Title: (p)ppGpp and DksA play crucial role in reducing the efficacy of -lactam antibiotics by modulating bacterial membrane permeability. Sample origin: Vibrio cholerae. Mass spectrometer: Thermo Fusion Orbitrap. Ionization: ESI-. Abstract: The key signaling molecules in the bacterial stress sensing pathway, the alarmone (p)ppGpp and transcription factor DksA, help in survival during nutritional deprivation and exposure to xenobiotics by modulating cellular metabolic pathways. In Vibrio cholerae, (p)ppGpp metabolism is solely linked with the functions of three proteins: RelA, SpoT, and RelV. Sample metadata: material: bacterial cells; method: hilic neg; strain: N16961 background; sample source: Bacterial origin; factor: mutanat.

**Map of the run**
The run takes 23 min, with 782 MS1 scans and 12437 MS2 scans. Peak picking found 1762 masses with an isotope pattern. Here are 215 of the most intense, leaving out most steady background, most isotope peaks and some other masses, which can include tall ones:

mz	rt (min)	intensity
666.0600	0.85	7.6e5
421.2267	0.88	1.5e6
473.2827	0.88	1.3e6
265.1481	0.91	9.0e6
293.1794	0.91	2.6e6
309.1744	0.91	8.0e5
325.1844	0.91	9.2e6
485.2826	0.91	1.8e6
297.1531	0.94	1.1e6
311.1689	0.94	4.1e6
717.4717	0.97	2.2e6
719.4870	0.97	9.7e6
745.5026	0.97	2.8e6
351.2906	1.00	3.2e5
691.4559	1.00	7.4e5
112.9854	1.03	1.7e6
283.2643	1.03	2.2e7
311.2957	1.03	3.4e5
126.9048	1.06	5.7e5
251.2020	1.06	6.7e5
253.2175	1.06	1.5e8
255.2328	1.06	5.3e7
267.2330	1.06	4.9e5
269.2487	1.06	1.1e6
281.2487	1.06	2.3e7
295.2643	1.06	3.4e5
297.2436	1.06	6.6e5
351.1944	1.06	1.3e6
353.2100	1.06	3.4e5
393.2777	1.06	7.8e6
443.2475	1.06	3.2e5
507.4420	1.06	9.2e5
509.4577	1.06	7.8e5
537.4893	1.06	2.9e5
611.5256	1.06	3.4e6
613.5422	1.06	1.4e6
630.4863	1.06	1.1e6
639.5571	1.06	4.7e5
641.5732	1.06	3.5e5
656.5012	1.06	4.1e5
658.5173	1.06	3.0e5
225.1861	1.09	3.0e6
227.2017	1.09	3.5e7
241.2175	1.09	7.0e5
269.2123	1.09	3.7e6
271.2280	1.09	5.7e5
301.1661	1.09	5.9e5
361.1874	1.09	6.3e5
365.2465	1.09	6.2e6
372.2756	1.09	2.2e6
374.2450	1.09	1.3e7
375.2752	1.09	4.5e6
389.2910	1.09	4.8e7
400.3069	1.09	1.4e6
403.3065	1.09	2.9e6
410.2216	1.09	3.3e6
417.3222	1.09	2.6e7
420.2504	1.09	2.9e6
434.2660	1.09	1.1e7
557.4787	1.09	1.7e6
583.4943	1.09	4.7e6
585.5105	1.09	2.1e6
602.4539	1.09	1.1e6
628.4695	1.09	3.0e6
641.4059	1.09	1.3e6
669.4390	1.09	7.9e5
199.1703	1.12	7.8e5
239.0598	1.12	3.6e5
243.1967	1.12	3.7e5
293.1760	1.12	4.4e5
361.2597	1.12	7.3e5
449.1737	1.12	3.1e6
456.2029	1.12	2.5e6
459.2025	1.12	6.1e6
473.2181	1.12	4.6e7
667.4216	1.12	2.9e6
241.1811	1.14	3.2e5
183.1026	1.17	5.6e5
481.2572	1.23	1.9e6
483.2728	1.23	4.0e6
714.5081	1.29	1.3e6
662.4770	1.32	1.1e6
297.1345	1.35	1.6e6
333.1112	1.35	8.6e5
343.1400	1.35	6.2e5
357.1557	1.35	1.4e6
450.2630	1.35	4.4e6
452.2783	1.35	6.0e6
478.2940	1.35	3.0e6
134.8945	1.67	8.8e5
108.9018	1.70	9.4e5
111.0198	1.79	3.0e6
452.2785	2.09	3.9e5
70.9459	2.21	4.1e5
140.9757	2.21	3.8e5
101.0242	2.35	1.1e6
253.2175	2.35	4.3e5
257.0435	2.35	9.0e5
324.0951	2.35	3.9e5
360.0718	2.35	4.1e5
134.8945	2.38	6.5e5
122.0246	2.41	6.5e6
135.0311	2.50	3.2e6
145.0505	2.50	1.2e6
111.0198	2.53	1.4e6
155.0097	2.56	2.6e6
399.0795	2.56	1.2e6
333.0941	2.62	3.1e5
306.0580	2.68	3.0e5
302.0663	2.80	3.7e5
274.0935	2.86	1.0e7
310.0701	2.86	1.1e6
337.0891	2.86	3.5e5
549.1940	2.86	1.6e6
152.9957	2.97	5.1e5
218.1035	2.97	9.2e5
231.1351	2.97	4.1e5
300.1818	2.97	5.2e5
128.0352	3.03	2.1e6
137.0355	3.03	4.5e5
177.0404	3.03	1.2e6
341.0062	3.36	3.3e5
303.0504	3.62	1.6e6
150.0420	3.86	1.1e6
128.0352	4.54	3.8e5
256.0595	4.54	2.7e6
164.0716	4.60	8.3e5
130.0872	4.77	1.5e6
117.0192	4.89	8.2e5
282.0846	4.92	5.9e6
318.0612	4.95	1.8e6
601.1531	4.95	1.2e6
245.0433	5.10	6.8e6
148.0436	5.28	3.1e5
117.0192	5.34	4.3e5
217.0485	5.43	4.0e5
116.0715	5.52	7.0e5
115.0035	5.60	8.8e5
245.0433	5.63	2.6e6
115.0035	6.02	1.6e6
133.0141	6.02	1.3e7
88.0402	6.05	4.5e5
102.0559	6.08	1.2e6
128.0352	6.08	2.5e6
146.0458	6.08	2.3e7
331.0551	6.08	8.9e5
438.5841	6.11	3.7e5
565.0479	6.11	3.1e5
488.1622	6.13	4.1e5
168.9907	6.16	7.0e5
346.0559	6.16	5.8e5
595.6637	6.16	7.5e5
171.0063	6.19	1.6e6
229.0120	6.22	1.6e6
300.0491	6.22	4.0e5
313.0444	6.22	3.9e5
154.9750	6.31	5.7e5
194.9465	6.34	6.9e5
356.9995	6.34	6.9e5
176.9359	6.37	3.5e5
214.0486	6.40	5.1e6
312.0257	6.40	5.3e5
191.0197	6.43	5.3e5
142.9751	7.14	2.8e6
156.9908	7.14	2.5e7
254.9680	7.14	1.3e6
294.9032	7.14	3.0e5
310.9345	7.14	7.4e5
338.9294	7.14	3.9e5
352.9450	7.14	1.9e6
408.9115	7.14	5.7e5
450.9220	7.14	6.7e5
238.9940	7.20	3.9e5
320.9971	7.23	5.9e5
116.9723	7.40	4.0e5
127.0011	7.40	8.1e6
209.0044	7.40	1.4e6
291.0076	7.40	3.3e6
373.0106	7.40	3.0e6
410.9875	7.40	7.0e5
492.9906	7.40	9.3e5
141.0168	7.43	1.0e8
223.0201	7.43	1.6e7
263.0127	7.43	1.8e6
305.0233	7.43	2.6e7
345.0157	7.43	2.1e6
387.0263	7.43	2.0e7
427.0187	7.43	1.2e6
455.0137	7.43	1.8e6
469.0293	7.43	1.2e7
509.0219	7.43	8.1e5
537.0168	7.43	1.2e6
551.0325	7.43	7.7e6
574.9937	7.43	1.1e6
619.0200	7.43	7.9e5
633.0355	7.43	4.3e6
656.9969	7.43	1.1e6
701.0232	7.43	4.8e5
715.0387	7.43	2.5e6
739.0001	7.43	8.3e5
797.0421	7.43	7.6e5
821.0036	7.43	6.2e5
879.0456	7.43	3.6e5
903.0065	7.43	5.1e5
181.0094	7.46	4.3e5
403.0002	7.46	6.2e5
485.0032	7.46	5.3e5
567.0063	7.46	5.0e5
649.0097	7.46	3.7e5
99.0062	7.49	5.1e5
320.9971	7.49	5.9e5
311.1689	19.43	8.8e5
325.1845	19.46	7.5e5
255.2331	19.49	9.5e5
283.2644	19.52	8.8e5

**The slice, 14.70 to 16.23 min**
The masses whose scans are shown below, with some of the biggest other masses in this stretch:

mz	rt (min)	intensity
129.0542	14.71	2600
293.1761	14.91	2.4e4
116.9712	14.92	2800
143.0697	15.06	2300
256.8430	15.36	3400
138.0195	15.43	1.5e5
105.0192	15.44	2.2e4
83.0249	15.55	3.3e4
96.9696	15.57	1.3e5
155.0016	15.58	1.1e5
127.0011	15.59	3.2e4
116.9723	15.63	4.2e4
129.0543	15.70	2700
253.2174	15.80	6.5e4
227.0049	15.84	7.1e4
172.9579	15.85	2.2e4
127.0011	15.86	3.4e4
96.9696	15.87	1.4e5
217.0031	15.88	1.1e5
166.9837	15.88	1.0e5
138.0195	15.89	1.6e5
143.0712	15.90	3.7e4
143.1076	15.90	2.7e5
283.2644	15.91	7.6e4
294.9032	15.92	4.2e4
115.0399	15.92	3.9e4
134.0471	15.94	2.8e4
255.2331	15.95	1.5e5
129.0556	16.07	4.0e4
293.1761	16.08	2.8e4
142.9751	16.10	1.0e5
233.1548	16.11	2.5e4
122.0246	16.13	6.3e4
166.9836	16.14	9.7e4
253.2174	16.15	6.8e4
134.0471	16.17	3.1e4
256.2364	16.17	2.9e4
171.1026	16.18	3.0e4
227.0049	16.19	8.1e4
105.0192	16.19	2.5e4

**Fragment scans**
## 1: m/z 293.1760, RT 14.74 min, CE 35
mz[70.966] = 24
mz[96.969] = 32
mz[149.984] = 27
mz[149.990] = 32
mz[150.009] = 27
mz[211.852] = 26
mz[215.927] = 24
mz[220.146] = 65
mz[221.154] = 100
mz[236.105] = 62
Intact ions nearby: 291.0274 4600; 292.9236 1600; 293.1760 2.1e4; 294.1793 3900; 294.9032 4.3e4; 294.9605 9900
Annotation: Composition C17H25O4-; not identified further. Some main peaks are unassigned, so the spectrum may be mixed.

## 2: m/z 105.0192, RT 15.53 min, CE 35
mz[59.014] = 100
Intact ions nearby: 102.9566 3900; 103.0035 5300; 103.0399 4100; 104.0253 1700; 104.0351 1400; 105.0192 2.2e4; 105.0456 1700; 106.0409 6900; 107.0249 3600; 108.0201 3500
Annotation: Composition C3H5O4-; not identified further. This scan alone may not settle the call. Confidence 0.98.
Peak formulas, by exact mass: 59.014 = C2H3O2- loss of CH2O2

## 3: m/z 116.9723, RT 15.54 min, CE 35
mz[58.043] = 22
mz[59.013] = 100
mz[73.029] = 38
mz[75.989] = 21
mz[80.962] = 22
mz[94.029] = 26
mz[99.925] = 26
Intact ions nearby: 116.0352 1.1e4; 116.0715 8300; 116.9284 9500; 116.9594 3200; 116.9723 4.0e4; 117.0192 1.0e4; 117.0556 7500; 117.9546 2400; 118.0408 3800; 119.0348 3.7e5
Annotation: No annotation.

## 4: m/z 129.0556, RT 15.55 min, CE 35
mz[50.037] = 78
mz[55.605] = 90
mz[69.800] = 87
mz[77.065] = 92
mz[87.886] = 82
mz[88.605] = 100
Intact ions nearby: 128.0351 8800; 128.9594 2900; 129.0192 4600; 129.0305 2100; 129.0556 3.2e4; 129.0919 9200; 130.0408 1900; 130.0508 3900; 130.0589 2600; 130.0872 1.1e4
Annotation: Composition C6H9O3-; not identified further. This scan alone may not settle the call. Some main peaks are unassigned, so the spectrum may be mixed.

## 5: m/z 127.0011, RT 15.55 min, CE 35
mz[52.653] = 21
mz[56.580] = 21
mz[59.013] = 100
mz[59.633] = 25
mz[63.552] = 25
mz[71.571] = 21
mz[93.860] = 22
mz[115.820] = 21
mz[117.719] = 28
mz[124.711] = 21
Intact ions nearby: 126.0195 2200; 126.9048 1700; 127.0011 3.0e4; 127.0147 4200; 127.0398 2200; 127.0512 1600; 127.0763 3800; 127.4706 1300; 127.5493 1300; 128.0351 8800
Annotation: Ion formula probably C3H4NaO4-. This ion alone may not settle the call. Some main peaks are unassigned, so the spectrum may be mixed.

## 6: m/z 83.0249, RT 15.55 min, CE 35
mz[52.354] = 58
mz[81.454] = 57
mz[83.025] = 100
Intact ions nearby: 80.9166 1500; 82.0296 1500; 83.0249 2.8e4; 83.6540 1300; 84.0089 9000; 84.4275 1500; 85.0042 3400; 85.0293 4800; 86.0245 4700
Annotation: Ion formula probably C3H3N2O-. This scan alone may not settle the call.

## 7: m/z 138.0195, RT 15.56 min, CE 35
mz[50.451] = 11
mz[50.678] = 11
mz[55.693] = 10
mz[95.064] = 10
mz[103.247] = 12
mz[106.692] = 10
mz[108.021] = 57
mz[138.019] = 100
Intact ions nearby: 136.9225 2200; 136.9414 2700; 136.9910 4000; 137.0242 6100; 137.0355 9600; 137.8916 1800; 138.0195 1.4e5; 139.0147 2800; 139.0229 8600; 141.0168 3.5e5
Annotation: Composition C6H4NO3-; not identified further. This scan alone may not settle the call.

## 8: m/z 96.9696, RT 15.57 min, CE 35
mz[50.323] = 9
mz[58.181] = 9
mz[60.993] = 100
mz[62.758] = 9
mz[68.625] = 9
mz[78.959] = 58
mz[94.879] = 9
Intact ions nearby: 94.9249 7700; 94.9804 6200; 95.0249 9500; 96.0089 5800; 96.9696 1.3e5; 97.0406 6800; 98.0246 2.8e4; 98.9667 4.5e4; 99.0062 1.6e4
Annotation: CH2ClO3-; most likely CH3ClO3 as [M-H]-. No structure assigned. This scan alone may not settle the call. Confidence 0.79.
Ranked candidates: 23% chloromethanetriol, OC(O)(O)Cl as [M-H]-; 6% Carbonic acid, O=C(O)O as [M+Cl]-; 71% other
Peak formulas, by exact mass: 60.993 = CHO3- loss of HCl; 78.959 = CClO2- loss of H2O

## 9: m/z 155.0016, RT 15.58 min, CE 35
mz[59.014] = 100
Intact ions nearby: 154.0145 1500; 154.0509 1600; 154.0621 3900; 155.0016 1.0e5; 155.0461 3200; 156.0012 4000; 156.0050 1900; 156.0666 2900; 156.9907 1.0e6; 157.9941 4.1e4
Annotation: Ion formula probably C3H7O5S-. The call may need more than this one scan. Confidence 0.78.
Ranked candidates for C3H8O5S [M-H]-: 45% LLQ, O=S(=O)(O)CC(O)CO; 3% 2,2-dihydroxypropane-1-sulfonic acid, CC(O)(O)CS(=O)(=O)O; 52% other
Peak formulas, by exact mass: 59.014 = C2H3O2- loss of CH4O3S

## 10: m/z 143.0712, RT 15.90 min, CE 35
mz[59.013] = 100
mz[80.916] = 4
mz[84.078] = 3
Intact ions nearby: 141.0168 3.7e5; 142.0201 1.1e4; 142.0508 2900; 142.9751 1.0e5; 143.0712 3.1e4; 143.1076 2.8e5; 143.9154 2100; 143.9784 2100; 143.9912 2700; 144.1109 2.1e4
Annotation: C7H11O3-; most likely C7H12O3 as [M-H]-. No structure assigned. Confidence 0.87. The spectrum may be mixed.
Peak formulas, by exact mass: 59.013 = C2H3O2- loss of C5H8O

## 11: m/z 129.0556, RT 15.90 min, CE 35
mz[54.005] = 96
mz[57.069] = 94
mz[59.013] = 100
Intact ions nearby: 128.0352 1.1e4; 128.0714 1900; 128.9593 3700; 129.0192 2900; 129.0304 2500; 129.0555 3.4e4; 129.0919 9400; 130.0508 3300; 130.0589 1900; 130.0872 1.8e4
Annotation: Ion formula probably C6H9O3-.

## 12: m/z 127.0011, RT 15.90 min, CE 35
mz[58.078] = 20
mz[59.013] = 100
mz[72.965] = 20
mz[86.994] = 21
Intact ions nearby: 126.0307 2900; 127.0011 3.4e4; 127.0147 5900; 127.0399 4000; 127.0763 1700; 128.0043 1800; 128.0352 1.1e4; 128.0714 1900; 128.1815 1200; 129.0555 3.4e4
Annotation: Ion formula probably C3H4NaO4-. This ion alone may not settle the call. Confidence 0.76.
Peak formulas, by exact mass: 59.013 = C2H3O2- loss of CHNaO2

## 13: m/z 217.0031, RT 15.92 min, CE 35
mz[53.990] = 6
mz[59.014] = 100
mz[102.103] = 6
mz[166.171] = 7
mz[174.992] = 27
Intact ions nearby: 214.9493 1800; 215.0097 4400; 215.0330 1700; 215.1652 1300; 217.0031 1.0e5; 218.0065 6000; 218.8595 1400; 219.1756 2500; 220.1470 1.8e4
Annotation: Ranked ion formulas (unconfirmed): C4H11O6P2- 0.11. Mass differences fit C2H2O to 174.992.

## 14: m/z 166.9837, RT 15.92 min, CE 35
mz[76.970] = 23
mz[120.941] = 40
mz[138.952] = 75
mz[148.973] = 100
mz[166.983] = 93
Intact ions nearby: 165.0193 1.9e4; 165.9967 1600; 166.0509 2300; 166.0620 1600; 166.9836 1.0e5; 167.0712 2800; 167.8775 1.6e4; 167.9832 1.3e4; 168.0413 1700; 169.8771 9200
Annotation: Reads as inorganic or metal-containing ion. Confidence 0.80.

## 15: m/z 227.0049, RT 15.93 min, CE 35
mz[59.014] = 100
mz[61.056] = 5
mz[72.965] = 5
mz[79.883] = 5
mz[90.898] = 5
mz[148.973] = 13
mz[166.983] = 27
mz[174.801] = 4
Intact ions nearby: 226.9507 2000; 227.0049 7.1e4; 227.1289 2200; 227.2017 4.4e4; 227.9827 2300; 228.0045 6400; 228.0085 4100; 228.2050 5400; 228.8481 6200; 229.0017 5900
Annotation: Ranked ion formulas (unconfirmed): C6H11O5S2- 0.52. The first would be C6H12O5S2 as [M-H]-. If C6H11O5S2-: fragments: 166.983 C4H7O3S2-, 148.973 C4H5O2S2-, 59.014 C2H3O2-. Mass differences fit C2H4O2 to 166.983.

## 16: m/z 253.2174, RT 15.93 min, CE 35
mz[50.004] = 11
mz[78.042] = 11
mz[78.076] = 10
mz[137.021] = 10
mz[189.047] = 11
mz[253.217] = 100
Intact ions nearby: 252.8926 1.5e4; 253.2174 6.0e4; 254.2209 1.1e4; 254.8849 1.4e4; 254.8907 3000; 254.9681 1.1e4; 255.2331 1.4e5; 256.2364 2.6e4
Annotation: Ion formula probably C16H29O2-. This scan alone may not settle the call.

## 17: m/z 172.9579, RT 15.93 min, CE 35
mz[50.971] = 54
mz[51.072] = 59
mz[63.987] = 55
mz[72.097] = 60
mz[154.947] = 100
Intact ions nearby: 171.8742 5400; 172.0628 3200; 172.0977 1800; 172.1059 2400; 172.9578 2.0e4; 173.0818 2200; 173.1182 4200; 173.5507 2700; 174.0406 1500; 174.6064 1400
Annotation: Reads as inorganic or metal-containing ion. Confidence 0.65.

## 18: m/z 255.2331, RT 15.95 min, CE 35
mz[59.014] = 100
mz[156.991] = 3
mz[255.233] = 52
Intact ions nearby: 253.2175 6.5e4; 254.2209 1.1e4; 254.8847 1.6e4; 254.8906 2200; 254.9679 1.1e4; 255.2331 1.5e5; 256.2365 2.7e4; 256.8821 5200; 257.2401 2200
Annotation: C16H31O2-; most likely C16H32O2 as [M-H]-. No structure assigned. Confidence 0.77.
Ranked candidates for C16H32O2 [M-H]-: 25% Tetradecyl acetate, CCCCCCCCCCCCCCOC(C)=O; 4% tetradecan-2-yl acetate, CCCCCCCCCCCCC(C)OC(C)=O; 3% tetradecan-7-yl acetate, CCCCCCCC(CCCCCC)OC(C)=O; 3% tetradecan-6-yl acetate, CCCCCCCCC(CCCCC)OC(C)=O; 65% other
Peak formulas, by exact mass: 59.014 = C2H3O2- loss of C14H28; 255.233 = C16H31O2- precursor

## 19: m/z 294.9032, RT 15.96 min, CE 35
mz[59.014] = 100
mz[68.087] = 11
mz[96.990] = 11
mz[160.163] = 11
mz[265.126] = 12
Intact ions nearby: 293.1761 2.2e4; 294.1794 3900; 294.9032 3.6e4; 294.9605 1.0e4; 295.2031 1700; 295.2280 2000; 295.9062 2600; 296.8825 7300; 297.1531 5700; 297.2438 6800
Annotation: Reads as salt cluster ion (C4H6O8ClK2-). This scan alone may not settle the call. Confidence 0.93.

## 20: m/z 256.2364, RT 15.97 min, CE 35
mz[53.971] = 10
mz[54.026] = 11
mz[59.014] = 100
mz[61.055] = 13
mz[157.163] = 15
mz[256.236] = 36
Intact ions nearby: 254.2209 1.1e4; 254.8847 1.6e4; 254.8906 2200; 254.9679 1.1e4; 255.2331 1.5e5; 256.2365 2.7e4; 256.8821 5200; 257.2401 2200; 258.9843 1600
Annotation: C16H31O2-; most likely C16H32O2 as [M-H]-. No structure assigned. The selected precursor is its M+1 isotope peak. Confidence 0.72.

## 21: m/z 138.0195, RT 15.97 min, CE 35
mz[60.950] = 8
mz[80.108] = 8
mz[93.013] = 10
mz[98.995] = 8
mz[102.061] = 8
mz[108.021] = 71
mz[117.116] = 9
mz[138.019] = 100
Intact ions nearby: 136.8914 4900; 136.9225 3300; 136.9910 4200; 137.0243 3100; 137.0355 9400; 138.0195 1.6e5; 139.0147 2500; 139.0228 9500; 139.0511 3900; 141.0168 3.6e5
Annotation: C6H4NO3-; most likely C6H5NO3 as [M-H]-. No structure assigned.

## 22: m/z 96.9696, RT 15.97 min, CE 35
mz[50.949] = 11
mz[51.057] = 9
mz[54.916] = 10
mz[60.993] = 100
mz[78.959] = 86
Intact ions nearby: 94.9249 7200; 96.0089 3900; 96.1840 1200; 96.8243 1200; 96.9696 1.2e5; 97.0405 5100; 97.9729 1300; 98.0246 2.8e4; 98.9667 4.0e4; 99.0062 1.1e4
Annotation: CH2ClO3-; most likely CH3ClO3 as [M-H]-. No structure assigned. This scan alone may not settle the call. Confidence 0.73.
Ranked candidates: 21% chloromethanetriol, OC(O)(O)Cl as [M-H]-; 6% Carbonic acid, O=C(O)O as [M+Cl]-; 73% other
Peak formulas, by exact mass: 60.993 = CHO3- loss of HCl; 78.959 = CClO2- loss of H2O

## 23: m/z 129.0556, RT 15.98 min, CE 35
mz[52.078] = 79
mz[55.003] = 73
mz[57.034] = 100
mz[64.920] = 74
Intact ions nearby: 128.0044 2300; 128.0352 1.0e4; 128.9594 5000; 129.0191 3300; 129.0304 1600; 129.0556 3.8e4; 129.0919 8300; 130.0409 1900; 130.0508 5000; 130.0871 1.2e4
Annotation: Composition C6H9O3-; not identified further. This scan alone may not settle the call. Some main peaks are unassigned, so the spectrum may be mixed.

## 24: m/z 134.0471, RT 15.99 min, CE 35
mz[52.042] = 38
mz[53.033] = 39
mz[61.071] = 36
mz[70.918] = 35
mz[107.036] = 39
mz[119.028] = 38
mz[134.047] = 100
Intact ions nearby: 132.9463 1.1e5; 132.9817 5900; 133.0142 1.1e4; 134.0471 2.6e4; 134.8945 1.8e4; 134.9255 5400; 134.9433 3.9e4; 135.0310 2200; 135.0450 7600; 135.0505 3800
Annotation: Ion formula probably C5H4N5-. Some main peaks are unassigned, so the spectrum may be mixed.

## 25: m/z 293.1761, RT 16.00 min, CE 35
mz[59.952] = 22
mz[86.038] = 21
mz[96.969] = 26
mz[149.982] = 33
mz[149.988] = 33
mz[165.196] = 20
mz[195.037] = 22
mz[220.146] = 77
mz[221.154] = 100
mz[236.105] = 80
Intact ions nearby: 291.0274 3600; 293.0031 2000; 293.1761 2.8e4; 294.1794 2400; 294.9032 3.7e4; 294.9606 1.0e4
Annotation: Composition C17H25O4-; not identified further. This scan alone may not settle the call. Confidence 0.98.
Peak formulas, by exact mass: 220.146 = C14H20O2-•; 221.154 = C14H21O2- loss of C3H4O2; 236.105 = C13H16O4-•

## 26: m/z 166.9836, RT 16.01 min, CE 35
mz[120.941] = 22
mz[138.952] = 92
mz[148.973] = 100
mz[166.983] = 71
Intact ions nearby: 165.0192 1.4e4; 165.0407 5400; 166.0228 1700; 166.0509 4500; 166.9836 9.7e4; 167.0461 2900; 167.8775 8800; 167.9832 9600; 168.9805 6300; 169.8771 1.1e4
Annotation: Reads as inorganic or metal-containing ion. This scan alone may not settle the call. Confidence 0.78.

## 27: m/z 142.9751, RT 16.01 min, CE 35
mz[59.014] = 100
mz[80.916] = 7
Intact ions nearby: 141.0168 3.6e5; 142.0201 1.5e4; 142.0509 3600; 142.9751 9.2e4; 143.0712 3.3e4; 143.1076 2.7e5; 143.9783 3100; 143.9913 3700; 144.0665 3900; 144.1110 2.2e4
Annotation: Ion formula probably C2H4ClO5-. This ion alone may not settle the call. Confidence 0.65. The spectrum may be mixed.

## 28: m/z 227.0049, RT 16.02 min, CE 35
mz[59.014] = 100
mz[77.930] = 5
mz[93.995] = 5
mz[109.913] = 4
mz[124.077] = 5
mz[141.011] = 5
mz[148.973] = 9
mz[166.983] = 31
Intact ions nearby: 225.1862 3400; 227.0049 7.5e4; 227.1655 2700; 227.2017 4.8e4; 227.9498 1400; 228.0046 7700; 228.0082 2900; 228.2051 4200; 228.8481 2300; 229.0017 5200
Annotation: Ranked ion formulas (unconfirmed): C6H11O5S2- 0.23; C8H8N2O2PS- 0.11. Mass differences fit C2H4O2 to 166.983.

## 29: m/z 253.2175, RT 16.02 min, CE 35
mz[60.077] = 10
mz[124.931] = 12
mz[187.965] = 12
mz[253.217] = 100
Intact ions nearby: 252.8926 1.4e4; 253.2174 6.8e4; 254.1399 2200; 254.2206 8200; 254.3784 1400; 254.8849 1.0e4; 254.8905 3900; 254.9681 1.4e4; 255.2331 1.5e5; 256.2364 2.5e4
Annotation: Ion formula probably C16H29O2-.

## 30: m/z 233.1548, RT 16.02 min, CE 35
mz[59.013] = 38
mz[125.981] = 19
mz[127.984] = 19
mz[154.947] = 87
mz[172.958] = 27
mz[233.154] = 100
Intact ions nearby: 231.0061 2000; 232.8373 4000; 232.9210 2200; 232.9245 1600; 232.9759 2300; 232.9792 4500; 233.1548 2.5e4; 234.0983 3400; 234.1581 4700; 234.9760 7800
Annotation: Ion formula probably C15H21O2-. Some main peaks are unassigned, so the spectrum may be mixed.

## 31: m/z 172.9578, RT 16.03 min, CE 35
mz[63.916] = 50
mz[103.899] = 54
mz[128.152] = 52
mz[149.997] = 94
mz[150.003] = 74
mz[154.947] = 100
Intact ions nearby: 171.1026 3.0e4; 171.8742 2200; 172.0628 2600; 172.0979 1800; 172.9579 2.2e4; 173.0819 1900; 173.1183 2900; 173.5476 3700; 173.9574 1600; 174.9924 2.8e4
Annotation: Reads as inorganic or metal-containing ion. This scan alone may not settle the call. Confidence 0.78.

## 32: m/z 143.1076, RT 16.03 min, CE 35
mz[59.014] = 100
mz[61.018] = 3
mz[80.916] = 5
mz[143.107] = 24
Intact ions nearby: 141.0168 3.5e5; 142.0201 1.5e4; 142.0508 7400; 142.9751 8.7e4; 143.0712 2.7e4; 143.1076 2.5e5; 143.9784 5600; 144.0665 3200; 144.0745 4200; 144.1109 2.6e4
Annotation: C8H15O2-; most likely C8H16O2 as [M-H]-. No structure assigned. Confidence 0.85.
Ranked candidates for C8H16O2 [M-H]-: 27% octanoate, CCCCCCCC(=O)O; 6% Hexyl acetate, CCCCCCOC(C)=O; 67% other
Peak formulas, by exact mass: 59.014 = C2H3O2- loss of C6H12; 143.107 = C8H15O2- precursor

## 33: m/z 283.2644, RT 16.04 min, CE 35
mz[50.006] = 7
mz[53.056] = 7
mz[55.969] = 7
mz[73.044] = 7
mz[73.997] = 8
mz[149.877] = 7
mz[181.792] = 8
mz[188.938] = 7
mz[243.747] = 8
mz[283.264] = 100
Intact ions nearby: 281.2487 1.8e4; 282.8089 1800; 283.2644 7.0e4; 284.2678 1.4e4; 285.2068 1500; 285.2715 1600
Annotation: Ion formula probably C18H35O2-.

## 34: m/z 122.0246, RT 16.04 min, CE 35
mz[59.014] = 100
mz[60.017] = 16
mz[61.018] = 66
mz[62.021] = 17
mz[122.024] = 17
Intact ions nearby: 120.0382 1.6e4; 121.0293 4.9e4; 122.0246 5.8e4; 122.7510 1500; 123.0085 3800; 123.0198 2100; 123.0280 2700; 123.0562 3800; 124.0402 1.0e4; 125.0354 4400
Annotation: Composition C6H4NO2-; not identified further. This scan alone may not settle the call.

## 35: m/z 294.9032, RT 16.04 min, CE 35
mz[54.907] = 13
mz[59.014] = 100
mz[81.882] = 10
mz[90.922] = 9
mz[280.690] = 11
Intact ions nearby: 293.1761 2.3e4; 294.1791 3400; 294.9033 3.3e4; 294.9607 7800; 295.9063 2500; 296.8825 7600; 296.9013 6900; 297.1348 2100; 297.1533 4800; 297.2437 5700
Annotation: Reads as salt cluster ion (C4H6O8ClK2-). This scan alone may not settle the call. Confidence 0.95.

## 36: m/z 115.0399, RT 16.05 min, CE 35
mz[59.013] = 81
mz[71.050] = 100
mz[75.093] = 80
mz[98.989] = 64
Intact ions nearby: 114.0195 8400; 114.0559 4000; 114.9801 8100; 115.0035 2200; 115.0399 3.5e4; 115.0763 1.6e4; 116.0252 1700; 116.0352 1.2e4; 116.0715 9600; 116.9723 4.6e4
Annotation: Ion formula probably C5H7O3-. Confidence 0.89.
Ranked candidates for C5H8O3 [M-H]-: 25% 5-oxopentanoate, O=CCCCC(=O)O; 4% 4-hydroxypent-2-enoic acid, CC(O)C=CC(=O)O; 3% 3-Oxopentanoic acid, CCC(=O)CC(=O)O; 68% other
Peak formulas, by exact mass: 59.013 = C2H3O2- loss of C3H4O; 71.050 = C4H7O- loss of CO2

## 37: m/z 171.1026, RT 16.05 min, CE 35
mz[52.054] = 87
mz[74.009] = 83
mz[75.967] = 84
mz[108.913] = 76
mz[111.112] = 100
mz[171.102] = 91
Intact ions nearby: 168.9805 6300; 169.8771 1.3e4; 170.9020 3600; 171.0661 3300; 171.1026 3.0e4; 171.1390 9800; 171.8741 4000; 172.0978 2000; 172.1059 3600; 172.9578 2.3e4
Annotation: Composition C9H15O3-; not identified further. This scan alone may not settle the call. Some main peaks are unassigned, so the spectrum may be mixed.

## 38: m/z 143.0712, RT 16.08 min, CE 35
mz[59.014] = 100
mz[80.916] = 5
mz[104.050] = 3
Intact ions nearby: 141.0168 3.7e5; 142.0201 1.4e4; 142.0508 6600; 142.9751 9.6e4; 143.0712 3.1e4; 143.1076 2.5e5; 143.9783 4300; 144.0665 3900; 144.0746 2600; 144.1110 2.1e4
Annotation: C7H11O3-; most likely C7H12O3 as [M-H]-. No structure assigned. Confidence 0.82. The spectrum may be mixed.
Peak formulas, by exact mass: 59.014 = C2H3O2- loss of C5H8O

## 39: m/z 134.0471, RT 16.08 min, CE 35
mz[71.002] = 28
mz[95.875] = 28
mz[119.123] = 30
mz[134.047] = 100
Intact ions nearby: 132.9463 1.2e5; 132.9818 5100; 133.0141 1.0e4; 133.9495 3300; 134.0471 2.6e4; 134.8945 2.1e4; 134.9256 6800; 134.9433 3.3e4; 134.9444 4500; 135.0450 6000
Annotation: Composition C5H4N5-; not identified further. This scan alone may not settle the call.

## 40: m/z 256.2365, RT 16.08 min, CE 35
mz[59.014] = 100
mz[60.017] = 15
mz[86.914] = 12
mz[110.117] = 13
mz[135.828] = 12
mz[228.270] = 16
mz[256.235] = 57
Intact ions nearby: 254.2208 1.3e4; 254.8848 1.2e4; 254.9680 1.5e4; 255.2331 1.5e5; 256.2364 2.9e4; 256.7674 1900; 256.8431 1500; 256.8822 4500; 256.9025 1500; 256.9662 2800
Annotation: C16H31O2-; most likely C16H32O2 as [M-H]-. No structure assigned. The selected precursor is its M+1 isotope peak. Confidence 0.72.

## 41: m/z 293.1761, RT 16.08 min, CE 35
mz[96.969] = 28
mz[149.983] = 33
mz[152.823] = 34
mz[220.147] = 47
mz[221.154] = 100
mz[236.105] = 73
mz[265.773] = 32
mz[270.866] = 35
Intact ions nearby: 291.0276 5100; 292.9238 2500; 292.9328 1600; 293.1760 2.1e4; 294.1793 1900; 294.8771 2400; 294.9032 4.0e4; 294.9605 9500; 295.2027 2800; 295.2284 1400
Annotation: Composition C17H25O4-; not identified further. This scan alone may not settle the call. Confidence 0.98.
Peak formulas, by exact mass: 220.147 = C14H20O2-•; 221.154 = C14H21O2- loss of C3H4O2; 236.105 = C13H16O4-•

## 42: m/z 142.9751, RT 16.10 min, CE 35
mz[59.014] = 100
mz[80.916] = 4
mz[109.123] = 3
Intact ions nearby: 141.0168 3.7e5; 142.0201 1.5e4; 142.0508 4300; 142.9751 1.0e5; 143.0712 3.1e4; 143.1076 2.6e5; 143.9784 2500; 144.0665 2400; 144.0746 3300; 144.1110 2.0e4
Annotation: Ion formula probably C2H4ClO5-. This ion alone may not settle the call. Confidence 0.71. The spectrum may be mixed.

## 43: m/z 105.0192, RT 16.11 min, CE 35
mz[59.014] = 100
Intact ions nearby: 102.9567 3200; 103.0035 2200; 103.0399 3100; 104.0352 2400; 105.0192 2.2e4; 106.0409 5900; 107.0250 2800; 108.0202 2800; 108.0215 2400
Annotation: Ion formula probably C3H5O4-. Confidence 0.89.
Peak formulas, by exact mass: 59.014 = C2H3O2- loss of CH2O2

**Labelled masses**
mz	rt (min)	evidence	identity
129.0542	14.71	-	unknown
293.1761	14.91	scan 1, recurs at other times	probably C17H25O4- (the spectrum may be mixed) (perhaps background, or a peak's tail)
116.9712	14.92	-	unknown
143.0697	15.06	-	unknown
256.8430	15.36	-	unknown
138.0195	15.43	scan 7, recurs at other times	probably C6H4NO3- (perhaps background, or a peak's tail)
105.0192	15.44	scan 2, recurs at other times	probably C3H5O4- (perhaps background, or a peak's tail)
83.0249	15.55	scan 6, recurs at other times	tentatively C3H3N2O- (perhaps background, or a peak's tail)
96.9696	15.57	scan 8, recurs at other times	probably CH3ClO3 [M-H]- (perhaps background, or a peak's tail)
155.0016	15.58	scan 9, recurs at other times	tentatively C3H7O5S- (perhaps background, or a peak's tail)
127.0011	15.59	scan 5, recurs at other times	tentatively C3H4NaO4- (the spectrum may be mixed) (perhaps background, or a peak's tail)
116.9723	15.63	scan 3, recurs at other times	unknown (perhaps background, or a peak's tail)
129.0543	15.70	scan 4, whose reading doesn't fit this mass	unknown
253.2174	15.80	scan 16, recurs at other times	tentatively C16H29O2- (perhaps background, or a peak's tail)
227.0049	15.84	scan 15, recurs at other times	unknown (perhaps background, or a peak's tail)
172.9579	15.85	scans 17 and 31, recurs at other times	probably an inorganic or metal-containing ion (perhaps background, or a peak's tail)
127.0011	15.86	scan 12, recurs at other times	tentatively C3H4NaO4- (perhaps background, or a peak's tail)
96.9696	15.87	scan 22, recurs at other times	probably CH3ClO3 [M-H]- (perhaps background, or a peak's tail)
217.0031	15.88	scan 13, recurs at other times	unknown (perhaps background, or a peak's tail)
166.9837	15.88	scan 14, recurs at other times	probably an inorganic or metal-containing ion (perhaps background, or a peak's tail)
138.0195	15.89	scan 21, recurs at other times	probably C6H5NO3 [M-H]- (perhaps background, or a peak's tail)
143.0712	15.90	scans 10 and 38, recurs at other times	probably C7H12O3 [M-H]- (the spectrum may be mixed) (perhaps background, or a peak's tail)
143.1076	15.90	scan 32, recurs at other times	probably C8H16O2 [M-H]- (perhaps background, or a peak's tail)
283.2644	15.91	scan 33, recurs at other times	tentatively C18H35O2- (perhaps background, or a peak's tail)
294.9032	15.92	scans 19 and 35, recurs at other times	probably a salt cluster ion (perhaps background, or a peak's tail)
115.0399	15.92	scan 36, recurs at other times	tentatively C5H7O3- (perhaps background, or a peak's tail)
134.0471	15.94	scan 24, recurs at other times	tentatively C5H4N5- (the spectrum may be mixed) (perhaps background, or a peak's tail)
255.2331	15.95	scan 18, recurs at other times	probably C16H32O2 [M-H]- (perhaps background, or a peak's tail)
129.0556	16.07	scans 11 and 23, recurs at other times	tentatively C6H9O3- (perhaps background, or a peak's tail)
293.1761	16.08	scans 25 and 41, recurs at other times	probably C17H25O4- (perhaps background, or a peak's tail)
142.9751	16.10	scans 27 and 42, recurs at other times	tentatively C2H4ClO5- (the spectrum may be mixed) (perhaps background, or a peak's tail)
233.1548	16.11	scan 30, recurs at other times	tentatively C15H21O2- (the spectrum may be mixed) (perhaps background, or a peak's tail)
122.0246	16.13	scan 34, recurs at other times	probably C6H4NO2- (perhaps background, or a peak's tail)
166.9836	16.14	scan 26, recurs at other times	probably an inorganic or metal-containing ion (perhaps background, or a peak's tail)
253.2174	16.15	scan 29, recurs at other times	tentatively C16H29O2- (perhaps background, or a peak's tail)
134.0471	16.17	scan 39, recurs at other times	probably C5H4N5- (perhaps background, or a peak's tail)
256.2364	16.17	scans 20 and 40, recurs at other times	perhaps an isotope peak of C16H31O2- (perhaps background, or a peak's tail)
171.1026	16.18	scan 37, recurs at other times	probably C9H15O3- (the spectrum may be mixed) (perhaps background, or a peak's tail)
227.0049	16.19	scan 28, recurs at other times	unknown (perhaps background, or a peak's tail)
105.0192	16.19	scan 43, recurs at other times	tentatively C3H5O4- (perhaps background, or a peak's tail)